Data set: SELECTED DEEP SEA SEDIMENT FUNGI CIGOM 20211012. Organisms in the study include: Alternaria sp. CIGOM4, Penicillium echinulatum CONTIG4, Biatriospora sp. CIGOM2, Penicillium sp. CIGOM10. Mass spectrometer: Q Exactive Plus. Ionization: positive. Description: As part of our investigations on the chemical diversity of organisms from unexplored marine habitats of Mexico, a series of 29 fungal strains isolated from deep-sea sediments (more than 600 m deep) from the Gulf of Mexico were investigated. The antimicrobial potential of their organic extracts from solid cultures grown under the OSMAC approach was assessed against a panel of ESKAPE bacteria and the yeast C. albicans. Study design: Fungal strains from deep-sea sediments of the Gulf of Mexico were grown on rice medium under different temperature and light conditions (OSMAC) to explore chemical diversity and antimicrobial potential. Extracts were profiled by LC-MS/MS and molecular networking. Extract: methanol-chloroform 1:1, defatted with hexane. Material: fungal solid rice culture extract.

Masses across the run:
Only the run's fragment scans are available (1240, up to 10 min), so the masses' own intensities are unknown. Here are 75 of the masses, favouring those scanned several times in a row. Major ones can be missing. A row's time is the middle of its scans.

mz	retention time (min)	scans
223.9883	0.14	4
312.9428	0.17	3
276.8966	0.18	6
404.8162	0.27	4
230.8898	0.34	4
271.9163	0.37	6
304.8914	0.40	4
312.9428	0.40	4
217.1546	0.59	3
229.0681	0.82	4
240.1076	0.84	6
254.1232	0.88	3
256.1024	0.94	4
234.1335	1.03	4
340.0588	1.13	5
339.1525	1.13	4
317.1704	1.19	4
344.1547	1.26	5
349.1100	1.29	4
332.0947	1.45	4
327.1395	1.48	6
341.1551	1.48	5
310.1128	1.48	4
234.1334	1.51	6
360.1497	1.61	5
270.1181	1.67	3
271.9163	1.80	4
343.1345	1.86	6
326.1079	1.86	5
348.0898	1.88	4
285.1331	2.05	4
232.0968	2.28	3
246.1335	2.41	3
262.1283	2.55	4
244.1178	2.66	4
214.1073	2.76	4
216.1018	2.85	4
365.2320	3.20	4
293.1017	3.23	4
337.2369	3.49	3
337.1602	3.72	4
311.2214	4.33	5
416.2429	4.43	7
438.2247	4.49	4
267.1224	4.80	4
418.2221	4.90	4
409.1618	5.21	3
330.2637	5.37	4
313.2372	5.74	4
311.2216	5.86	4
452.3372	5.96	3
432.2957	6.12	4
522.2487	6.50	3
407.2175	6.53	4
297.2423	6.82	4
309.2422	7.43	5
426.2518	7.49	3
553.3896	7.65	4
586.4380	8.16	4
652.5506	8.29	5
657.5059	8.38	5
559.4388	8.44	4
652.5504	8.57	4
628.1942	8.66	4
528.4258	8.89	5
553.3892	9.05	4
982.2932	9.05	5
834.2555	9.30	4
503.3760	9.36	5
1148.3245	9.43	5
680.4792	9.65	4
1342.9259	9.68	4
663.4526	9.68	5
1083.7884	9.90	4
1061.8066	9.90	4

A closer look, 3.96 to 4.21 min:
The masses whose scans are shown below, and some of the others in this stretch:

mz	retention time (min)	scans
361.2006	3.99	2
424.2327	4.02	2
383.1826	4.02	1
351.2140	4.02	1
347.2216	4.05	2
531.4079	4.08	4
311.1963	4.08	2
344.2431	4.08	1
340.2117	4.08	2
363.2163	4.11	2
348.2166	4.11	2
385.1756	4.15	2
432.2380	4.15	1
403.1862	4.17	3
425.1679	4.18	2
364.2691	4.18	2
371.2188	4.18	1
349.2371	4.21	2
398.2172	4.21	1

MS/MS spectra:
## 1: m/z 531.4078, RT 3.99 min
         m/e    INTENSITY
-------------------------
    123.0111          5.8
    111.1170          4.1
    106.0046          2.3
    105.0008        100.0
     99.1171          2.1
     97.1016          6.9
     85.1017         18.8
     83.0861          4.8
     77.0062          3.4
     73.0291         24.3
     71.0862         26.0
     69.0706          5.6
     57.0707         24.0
[M+H]+ of C30H58O5S; probably CCCCCCCCCCCCOC(=O)CCSCCC(=O)OCCCCCCC(O)CCCCC or a near isomer.
Fragment ions: m/z 123.0111 C3H7O3S+; m/z 111.1170 C8H15+; m/z 105.0008 C3H5O2S+; m/z 97.1016 C7H13+; m/z 85.1017 C6H13+; m/z 83.0861 C6H11+; m/z 73.0291 C3H5O2+; m/z 71.0862 C5H11+; m/z 69.0706 C5H9+; m/z 57.0707 C4H9+

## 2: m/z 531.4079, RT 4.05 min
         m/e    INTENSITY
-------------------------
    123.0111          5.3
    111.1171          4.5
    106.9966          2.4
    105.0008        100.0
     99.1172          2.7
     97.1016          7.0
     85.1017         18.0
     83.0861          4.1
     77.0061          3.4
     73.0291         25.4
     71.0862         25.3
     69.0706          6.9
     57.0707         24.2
[M+H]+ of C30H58O5S; probably CCCCCCCCCCCCOC(=O)CCSCCC(=O)OCCCCCCC(O)CCCCC or a near isomer. Likely class: Carboxylic acids and derivatives.
Fragment ions: m/z 123.0111 C3H7O3S+; m/z 111.1171 C8H15+; m/z 105.0008 C3H5O2S+; m/z 97.1016 C7H13+; m/z 85.1017 C6H13+; m/z 83.0861 C6H11+; m/z 73.0291 C3H5O2+; m/z 71.0862 C5H11+; m/z 69.0706 C5H9+; m/z 57.0707 C4H9+

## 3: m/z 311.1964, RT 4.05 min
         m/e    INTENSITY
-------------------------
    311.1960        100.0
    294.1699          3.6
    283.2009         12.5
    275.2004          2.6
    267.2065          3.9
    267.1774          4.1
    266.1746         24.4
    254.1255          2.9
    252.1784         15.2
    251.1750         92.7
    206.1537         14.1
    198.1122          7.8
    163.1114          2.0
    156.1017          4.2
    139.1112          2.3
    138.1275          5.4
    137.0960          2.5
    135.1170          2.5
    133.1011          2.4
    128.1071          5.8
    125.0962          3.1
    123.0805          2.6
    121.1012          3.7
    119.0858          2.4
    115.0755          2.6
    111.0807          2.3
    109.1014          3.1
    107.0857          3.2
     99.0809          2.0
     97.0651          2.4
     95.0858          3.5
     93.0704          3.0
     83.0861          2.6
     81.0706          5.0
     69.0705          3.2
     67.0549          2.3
C16H27N2O4+; most likely C16H26N2O4 as [M+H]+. No structure assigned.
Fragment ions: m/z 311.1960 C16H27N2O4+ (precursor); m/z 267.2065 C15H27N2O2+; m/z 251.1750 C14H23N2O2+; m/z 206.1537 C13H20NO+; m/z 198.1122 C10H16NO3+; m/z 156.1017 C8H14NO2+; m/z 138.1275 C9H16N+; m/z 128.1071 C7H14NO+; m/z 81.0706 C6H9+

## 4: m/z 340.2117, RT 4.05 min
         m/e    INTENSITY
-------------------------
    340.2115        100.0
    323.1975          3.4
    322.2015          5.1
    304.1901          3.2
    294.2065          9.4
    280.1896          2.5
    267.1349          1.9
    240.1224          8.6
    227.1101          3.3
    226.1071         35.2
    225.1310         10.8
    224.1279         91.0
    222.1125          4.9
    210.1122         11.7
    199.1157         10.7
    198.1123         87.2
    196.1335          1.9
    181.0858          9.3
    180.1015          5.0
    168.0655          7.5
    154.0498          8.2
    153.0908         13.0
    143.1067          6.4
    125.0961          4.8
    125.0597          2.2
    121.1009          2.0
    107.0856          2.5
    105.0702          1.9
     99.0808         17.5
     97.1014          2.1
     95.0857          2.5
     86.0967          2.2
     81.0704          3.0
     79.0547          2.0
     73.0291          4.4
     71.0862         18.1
C18H30NO5+; most likely C18H29NO5 as [M+H]+. No structure assigned.
Fragment ions: m/z 340.2115 C18H30NO5+ (precursor); m/z 322.2015 C18H28NO4+; m/z 294.2065 C17H28NO3+; m/z 226.1071 C11H16NO4+; m/z 224.1279 C12H18NO3+; m/z 222.1125 C12H16NO3+; m/z 210.1122 C11H16NO3+; m/z 198.1123 C10H16NO3+; m/z 181.0858 C10H13O3+; m/z 180.1015 C10H14NO2+; m/z 168.0655 C8H10NO3+; m/z 154.0498 C7H8NO3+; m/z 153.0908 C9H13O2+; m/z 143.1067 C8H15O2+; m/z 125.0961 C8H13O+; m/z 99.0808 C6H11O+; m/z 73.0291 C3H5O2+; m/z 71.0862 C5H11+

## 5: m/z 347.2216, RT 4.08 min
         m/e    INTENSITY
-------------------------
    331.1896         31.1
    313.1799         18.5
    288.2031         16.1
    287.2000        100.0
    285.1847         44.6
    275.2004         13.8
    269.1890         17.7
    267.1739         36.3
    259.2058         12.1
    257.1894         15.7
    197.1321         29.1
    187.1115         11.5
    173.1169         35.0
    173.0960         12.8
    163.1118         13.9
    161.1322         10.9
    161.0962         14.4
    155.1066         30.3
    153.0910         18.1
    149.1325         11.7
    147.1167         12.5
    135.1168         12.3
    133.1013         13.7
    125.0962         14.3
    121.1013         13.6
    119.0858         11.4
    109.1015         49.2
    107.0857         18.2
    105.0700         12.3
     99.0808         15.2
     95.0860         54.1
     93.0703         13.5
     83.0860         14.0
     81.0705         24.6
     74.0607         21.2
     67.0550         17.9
C21H31O4+; most likely C21H30O4 as [M+H]+. No structure assigned.
Fragment ions: m/z 313.1799 C20H25O3+; m/z 285.1847 C19H25O2+; m/z 275.2004 C18H27O2+; m/z 259.2058 C18H27O+; m/z 197.1321 C15H17+; m/z 187.1115 C13H15O+; m/z 173.1169 C9H17O3+; m/z 173.0960 C12H13O+; m/z 163.1118 C11H15O+; m/z 161.1322 C12H17+; m/z 161.0962 C11H13O+; m/z 155.1066 C9H15O2+; m/z 153.0910 C9H13O2+; m/z 149.1325 C11H17+; m/z 147.1167 C11H15+; m/z 135.1168 C10H15+; m/z 133.1013 C10H13+; m/z 125.0962 C8H13O+; m/z 121.1013 C9H13+; m/z 119.0858 C9H11+; m/z 109.1015 C8H13+; m/z 107.0857 C8H11+; m/z 105.0700 C8H9+; m/z 99.0808 C6H11O+; m/z 95.0860 C7H11+; m/z 93.0703 C7H9+; m/z 83.0860 C6H11+; m/z 81.0705 C6H9+; m/z 67.0550 C5H7+

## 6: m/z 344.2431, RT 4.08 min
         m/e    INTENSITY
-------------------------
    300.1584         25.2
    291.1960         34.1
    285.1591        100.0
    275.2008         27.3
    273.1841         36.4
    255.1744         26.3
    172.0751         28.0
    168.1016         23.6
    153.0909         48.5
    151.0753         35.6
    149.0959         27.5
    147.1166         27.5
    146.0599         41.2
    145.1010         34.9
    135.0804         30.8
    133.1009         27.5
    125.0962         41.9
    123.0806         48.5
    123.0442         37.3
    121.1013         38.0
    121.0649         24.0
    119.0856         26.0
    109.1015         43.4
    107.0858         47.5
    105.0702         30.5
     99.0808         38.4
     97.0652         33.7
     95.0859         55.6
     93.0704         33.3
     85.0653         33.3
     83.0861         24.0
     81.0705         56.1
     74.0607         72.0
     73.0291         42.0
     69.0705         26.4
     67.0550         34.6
Composition C18H34NO5+; not identified further.
Fragment ions: m/z 291.1960 C18H27O3+; m/z 255.1744 C18H23O+; m/z 172.0751 C11H10NO+; m/z 168.1016 C9H14NO2+; m/z 153.0909 C9H13O2+; m/z 151.0753 C9H11O2+; m/z 149.0959 C10H13O+; m/z 147.1166 C11H15+; m/z 145.1010 C11H13+; m/z 135.0804 C9H11O+; m/z 133.1009 C10H13+; m/z 125.0962 C8H13O+; m/z 123.0806 C8H11O+; m/z 123.0442 C7H7O2+; m/z 121.1013 C9H13+; m/z 121.0649 C8H9O+; m/z 119.0856 C9H11+; m/z 109.1015 C8H13+; m/z 107.0858 C8H11+; m/z 105.0702 C8H9+; m/z 99.0808 C6H11O+; m/z 97.0652 C6H9O+; m/z 95.0859 C7H11+; m/z 93.0704 C7H9+; m/z 85.0653 C5H9O+; m/z 83.0861 C6H11+; m/z 81.0705 C6H9+; m/z 73.0291 C3H5O2+; m/z 69.0705 C5H9+; m/z 67.0550 C5H7+

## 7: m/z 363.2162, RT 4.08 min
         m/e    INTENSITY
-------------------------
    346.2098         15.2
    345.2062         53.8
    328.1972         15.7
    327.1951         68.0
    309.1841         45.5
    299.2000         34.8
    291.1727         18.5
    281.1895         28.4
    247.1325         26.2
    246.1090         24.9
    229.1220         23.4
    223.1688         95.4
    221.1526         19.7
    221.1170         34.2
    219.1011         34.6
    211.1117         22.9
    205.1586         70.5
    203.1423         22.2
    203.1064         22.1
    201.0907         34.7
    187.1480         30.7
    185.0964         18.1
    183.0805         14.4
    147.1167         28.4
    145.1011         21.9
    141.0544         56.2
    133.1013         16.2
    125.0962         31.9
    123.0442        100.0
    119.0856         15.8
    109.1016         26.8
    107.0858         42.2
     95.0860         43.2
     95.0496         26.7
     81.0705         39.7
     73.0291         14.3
C21H31O5+; most likely C21H30O5 as [M+H]+. No structure assigned.
Candidates for C21H30O5 [M+H]+, with the chance of each: Tricycloalternarene K, CC(CCCC(C)C1=CCC2(C)OC3=C(CC12)C(=O)CCC3O)C(=O)O (0.08); CC(CCCC(C)C1=CCC2(C)OC3=C(CC12)C(=O)C(O)CC3)C(=O)O (0.04); CC(C=O)=CCCC(C)C1=CCC(C)(O)C1CC1=C(O)CCC(O)C1=O (0.03); none of these (0.85)
Fragment ions: m/z 345.2062 C21H29O4+; m/z 247.1325 C15H19O3+; m/z 229.1220 C15H17O2+; m/z 223.1688 C14H23O2+; m/z 221.1170 C13H17O3+; m/z 205.1586 C14H21O+; m/z 203.1064 C13H15O2+; m/z 201.0907 C13H13O2+; m/z 187.1480 C14H19+; m/z 185.0964 C13H13O+; m/z 183.0805 C13H11O+; m/z 147.1167 C11H15+; m/z 145.1011 C11H13+; m/z 141.0544 C7H9O3+; m/z 133.1013 C10H13+; m/z 125.0962 C8H13O+; m/z 123.0442 C7H7O2+; m/z 119.0856 C9H11+; m/z 109.1016 C8H13+; m/z 107.0858 C8H11+; m/z 95.0860 C7H11+; m/z 95.0496 C6H7O+; m/z 81.0705 C6H9+; m/z 73.0291 C3H5O2+

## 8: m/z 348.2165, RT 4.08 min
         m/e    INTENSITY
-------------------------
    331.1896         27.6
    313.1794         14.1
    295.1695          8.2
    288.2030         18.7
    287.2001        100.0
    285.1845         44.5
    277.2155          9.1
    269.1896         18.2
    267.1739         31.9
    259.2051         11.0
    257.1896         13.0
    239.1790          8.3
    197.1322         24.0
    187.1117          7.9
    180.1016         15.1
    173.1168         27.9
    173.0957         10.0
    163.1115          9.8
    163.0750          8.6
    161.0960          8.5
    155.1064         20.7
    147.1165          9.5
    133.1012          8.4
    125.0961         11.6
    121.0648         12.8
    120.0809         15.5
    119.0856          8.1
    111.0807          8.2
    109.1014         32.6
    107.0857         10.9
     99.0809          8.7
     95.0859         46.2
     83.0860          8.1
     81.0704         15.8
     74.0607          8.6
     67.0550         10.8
C20H30NO4+; most likely C20H26O4 as [M+NH4]+. No structure assigned.
Fragment ions: m/z 295.1695 C20H23O2+; m/z 269.1896 C19H25O+; m/z 257.1896 C18H25O+; m/z 239.1790 C18H23+; m/z 197.1322 C15H17+; m/z 187.1117 C13H15O+; m/z 180.1016 C10H14NO2+; m/z 173.1168 C9H17O3+; m/z 173.0957 C12H13O+; m/z 163.1115 C11H15O+; m/z 163.0750 C10H11O2+; m/z 161.0960 C11H13O+; m/z 155.1064 C9H15O2+; m/z 147.1165 C11H15+; m/z 133.1012 C10H13+; m/z 125.0961 C8H13O+; m/z 121.0648 C8H9O+; m/z 119.0856 C9H11+; m/z 111.0807 C7H11O+; m/z 109.1014 C8H13+; m/z 107.0857 C8H11+; m/z 99.0809 C6H11O+; m/z 95.0859 C7H11+; m/z 83.0860 C6H11+; m/z 81.0704 C6H9+; m/z 67.0550 C5H7+

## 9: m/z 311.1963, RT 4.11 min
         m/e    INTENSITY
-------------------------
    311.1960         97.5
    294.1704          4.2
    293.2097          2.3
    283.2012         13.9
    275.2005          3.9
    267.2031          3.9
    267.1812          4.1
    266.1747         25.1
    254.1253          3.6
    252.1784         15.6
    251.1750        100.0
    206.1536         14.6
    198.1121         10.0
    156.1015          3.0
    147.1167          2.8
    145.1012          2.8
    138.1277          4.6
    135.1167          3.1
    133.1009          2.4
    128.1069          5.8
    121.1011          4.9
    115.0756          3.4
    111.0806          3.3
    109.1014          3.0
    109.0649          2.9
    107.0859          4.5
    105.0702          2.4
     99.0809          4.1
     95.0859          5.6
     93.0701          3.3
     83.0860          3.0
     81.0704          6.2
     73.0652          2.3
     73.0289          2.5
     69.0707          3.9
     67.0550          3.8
C16H27N2O4+; most likely C16H26N2O4 as [M+H]+. No structure assigned.
Fragment ions: m/z 311.1960 C16H27N2O4+ (precursor); m/z 294.1704 C16H24NO4+; m/z 251.1750 C14H23N2O2+; m/z 206.1536 C13H20NO+; m/z 198.1121 C10H16NO3+; m/z 138.1277 C9H16N+; m/z 128.1069 C7H14NO+; m/z 121.1011 C9H13+; m/z 107.0859 C8H11+; m/z 99.0809 C6H11O+; m/z 95.0859 C7H11+; m/z 81.0704 C6H9+

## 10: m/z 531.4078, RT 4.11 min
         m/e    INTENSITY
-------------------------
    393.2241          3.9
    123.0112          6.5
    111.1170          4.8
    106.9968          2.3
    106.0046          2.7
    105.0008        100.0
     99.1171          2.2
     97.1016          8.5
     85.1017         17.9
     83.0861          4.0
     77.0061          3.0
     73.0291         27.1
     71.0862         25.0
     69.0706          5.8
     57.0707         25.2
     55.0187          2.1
[M+H]+ of C30H58O5S; probably CCCCCCCCCCCCOC(=O)CCSCCC(=O)OCCCCCCC(O)CCCCC or a near isomer. Likely class: Carboxylic acids and derivatives.
Fragment ions: m/z 123.0112 C3H7O3S+; m/z 111.1170 C8H15+; m/z 105.0008 C3H5O2S+; m/z 97.1016 C7H13+; m/z 85.1017 C6H13+; m/z 73.0291 C3H5O2+; m/z 71.0862 C5H11+; m/z 69.0706 C5H9+; m/z 57.0707 C4H9+

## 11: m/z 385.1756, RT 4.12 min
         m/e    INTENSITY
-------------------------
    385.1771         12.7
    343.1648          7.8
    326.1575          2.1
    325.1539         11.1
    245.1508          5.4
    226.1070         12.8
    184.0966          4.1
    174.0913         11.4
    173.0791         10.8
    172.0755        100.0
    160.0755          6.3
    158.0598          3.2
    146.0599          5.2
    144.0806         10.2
C21H25N2O5+; most likely C21H24N2O5 as [M+H]+. No structure assigned.
Fragment ions: m/z 385.1771 C21H25N2O5+ (precursor); m/z 226.1070 C11H16NO4+; m/z 184.0966 C9H14NO3+; m/z 174.0913 C11H12NO+; m/z 172.0755 C11H10NO+; m/z 160.0755 C10H10NO+; m/z 146.0599 C9H8NO+; m/z 144.0806 C10H10N+

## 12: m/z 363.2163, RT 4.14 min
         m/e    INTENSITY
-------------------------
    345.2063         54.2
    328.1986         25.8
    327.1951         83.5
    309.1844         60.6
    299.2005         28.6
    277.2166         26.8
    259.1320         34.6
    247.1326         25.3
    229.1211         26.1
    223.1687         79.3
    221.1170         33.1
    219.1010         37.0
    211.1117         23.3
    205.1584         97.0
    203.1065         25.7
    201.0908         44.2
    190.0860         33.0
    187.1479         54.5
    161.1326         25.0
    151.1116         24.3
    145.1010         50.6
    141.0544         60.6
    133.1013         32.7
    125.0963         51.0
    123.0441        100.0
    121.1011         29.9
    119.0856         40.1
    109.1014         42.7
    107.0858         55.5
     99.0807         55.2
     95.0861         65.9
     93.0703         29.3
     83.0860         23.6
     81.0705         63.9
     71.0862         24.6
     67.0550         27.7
C21H31O5+; most likely C21H30O5 as [M+H]+. No structure assigned.
Candidates for C21H30O5 [M+H]+, with the chance of each: Tricycloalternarene K, CC(CCCC(C)C1=CCC2(C)OC3=C(CC12)C(=O)CCC3O)C(=O)O (0.08); CC(CCCC(C)C1=CCC2(C)OC3=C(CC12)C(=O)C(O)CC3)C(=O)O (0.04); CC(C=O)=CCCC(C)C1=CCC(C)(O)C1CC1=C(O)CCC(O)C1=O (0.03); none of these (0.85)
Fragment ions: m/z 345.2063 C21H29O4+; m/z 299.2005 C20H27O2+; m/z 277.2166 C18H29O2+; m/z 247.1326 C15H19O3+; m/z 221.1170 C13H17O3+; m/z 205.1584 C14H21O+; m/z 203.1065 C13H15O2+; m/z 201.0908 C13H13O2+; m/z 187.1479 C14H19+; m/z 161.1326 C12H17+; m/z 151.1116 C10H15O+; m/z 145.1010 C11H13+; m/z 141.0544 C7H9O3+; m/z 133.1013 C10H13+; m/z 125.0963 C8H13O+; m/z 123.0441 C7H7O2+; m/z 121.1011 C9H13+; m/z 119.0856 C9H11+; m/z 109.1014 C8H13+; m/z 107.0858 C8H11+; m/z 99.0807 C6H11O+; m/z 95.0861 C7H11+; m/z 93.0703 C7H9+; m/z 83.0860 C6H11+; m/z 81.0705 C6H9+; m/z 71.0862 C5H11+; m/z 67.0550 C5H7+

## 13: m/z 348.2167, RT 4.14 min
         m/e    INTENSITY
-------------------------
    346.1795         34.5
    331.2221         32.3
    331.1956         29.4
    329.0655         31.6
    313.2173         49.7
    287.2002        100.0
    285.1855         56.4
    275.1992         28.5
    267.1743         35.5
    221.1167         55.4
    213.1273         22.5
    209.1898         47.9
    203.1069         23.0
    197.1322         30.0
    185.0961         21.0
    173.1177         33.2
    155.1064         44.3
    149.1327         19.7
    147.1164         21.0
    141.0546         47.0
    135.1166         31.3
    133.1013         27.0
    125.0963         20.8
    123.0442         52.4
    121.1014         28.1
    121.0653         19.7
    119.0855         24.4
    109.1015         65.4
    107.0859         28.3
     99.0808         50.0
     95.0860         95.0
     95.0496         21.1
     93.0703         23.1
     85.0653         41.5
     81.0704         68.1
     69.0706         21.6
C20H30NO4+; most likely C20H26O4 as [M+NH4]+. No structure assigned.
Fragment ions: m/z 285.1855 C19H25O2+; m/z 267.1743 C19H23O+; m/z 213.1273 C15H17O+; m/z 209.1898 C14H25O+; m/z 203.1069 C13H15O2+; m/z 197.1322 C15H17+; m/z 185.0961 C13H13O+; m/z 173.1177 C9H17O3+; m/z 155.1064 C9H15O2+; m/z 149.1327 C11H17+; m/z 147.1164 C11H15+; m/z 141.0546 C7H9O3+; m/z 135.1166 C10H15+; m/z 133.1013 C10H13+; m/z 125.0963 C8H13O+; m/z 123.0442 C7H7O2+; m/z 121.1014 C9H13+; m/z 121.0653 C8H9O+; m/z 119.0855 C9H11+; m/z 109.1015 C8H13+; m/z 107.0859 C8H11+; m/z 99.0808 C6H11O+; m/z 95.0860 C7H11+; m/z 95.0496 C6H7O+; m/z 93.0703 C7H9+; m/z 85.0653 C5H9O+; m/z 81.0704 C6H9+; m/z 69.0706 C5H9+

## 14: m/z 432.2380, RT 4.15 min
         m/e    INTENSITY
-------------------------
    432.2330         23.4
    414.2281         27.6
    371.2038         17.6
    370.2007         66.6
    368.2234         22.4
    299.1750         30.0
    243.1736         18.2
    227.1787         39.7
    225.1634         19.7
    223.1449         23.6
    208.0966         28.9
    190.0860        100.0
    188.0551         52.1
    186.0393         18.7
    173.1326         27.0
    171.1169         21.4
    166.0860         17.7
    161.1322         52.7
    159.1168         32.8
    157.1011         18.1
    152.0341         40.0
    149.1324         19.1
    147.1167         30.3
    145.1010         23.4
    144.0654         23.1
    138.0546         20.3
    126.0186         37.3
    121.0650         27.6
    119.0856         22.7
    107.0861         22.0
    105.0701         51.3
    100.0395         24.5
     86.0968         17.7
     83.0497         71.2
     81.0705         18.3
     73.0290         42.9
C24H34NO6+; most likely C24H33NO6 as [M+H]+. No structure assigned.
Fragment ions: m/z 414.2281 C24H32NO5+; m/z 368.2234 C23H30NO3+; m/z 225.1634 C17H21+; m/z 208.0966 C11H14NO3+; m/z 190.0860 C11H12NO2+; m/z 188.0551 C7H10NO5+; m/z 186.0393 C7H8NO5+; m/z 173.1326 C13H17+; m/z 171.1169 C13H15+; m/z 166.0860 C9H12NO2+; m/z 161.1322 C12H17+; m/z 159.1168 C12H15+; m/z 157.1011 C12H13+; m/z 152.0341 C7H6NO3+; m/z 149.1324 C11H17+; m/z 147.1167 C11H15+; m/z 145.1010 C11H13+; m/z 144.0654 C6H10NO3+; m/z 138.0546 C7H8NO2+; m/z 126.0186 C5H4NO3+; m/z 121.0650 C8H9O+; m/z 119.0856 C9H11+; m/z 107.0861 C8H11+; m/z 105.0701 C8H9+; m/z 100.0395 C4H6NO2+; m/z 86.0968 C5H12N+; m/z 83.0497 C5H7O+; m/z 81.0705 C6H9+; m/z 73.0290 C3H5O2+

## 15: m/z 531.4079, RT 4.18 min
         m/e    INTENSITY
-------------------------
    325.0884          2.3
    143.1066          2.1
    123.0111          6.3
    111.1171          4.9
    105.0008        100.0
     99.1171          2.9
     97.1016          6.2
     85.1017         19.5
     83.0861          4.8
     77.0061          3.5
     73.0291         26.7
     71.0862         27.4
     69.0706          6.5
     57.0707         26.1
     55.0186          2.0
[M+H]+ of C30H58O5S; probably CCCCCCCCCCCCOC(=O)CCSCCC(=O)OCCCCCCC(O)CCCCC or a near isomer. Likely class: Carboxylic acids and derivatives.
Fragment ions: m/z 123.0111 C3H7O3S+; m/z 111.1171 C8H15+; m/z 105.0008 C3H5O2S+; m/z 97.1016 C7H13+; m/z 85.1017 C6H13+; m/z 83.0861 C6H11+; m/z 73.0291 C3H5O2+; m/z 71.0862 C5H11+; m/z 69.0706 C5H9+; m/z 57.0707 C4H9+

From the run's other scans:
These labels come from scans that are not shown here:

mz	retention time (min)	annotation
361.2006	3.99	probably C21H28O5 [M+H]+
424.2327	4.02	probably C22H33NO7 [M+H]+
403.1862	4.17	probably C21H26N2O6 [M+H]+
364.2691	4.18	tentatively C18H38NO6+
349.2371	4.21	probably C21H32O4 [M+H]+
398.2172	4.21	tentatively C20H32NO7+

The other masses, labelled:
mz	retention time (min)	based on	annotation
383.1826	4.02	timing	probably [M+Na]+ of the molecule that gives 361.2006 (C21H28O5)
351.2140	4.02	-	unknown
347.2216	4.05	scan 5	probably C21H30O4 [M+H]+
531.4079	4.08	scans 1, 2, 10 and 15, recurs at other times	likely CCCCCCCCCCCCOC(=O)CCSCCC(=O)OCCCCCCC(O)CCCCC or an isomer, C30H58O5S [M+H]+, usually a lab contaminant (perhaps background, or a peak's tail)
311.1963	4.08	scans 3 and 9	probably C16H26N2O4 [M+H]+
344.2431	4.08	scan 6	C18H34NO5+
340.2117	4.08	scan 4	probably C18H29NO5 [M+H]+
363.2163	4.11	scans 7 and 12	probably C21H30O5 [M+H]+
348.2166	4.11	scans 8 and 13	probably C20H26O4 [M+NH4]+
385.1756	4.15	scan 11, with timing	probably [M+H-H2O]+ of the molecule that gives 403.1862 (C21H26N2O6)
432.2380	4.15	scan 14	probably C24H33NO6 [M+H]+
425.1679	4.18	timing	probably [M+Na]+ of the molecule that gives 403.1862 (C21H26N2O6)
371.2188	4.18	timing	probably [M+Na]+ of the molecule that gives 349.2371 (C21H32O4)

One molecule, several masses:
- At 3.99 min, 2 masses probably come from one molecule, C21H28O5: 361.2006 [M+H]+ and 383.1826 [M+Na]+.
- At 4.17 min, 3 masses probably come from one molecule, C21H26N2O6: 403.1862 [M+H]+, 425.1679 [M+Na]+ and 385.1756 [M+H-H2O]+.
- At 4.21 min, 2 masses probably come from one molecule, C21H32O4: 349.2371 [M+H]+ and 371.2188 [M+Na]+.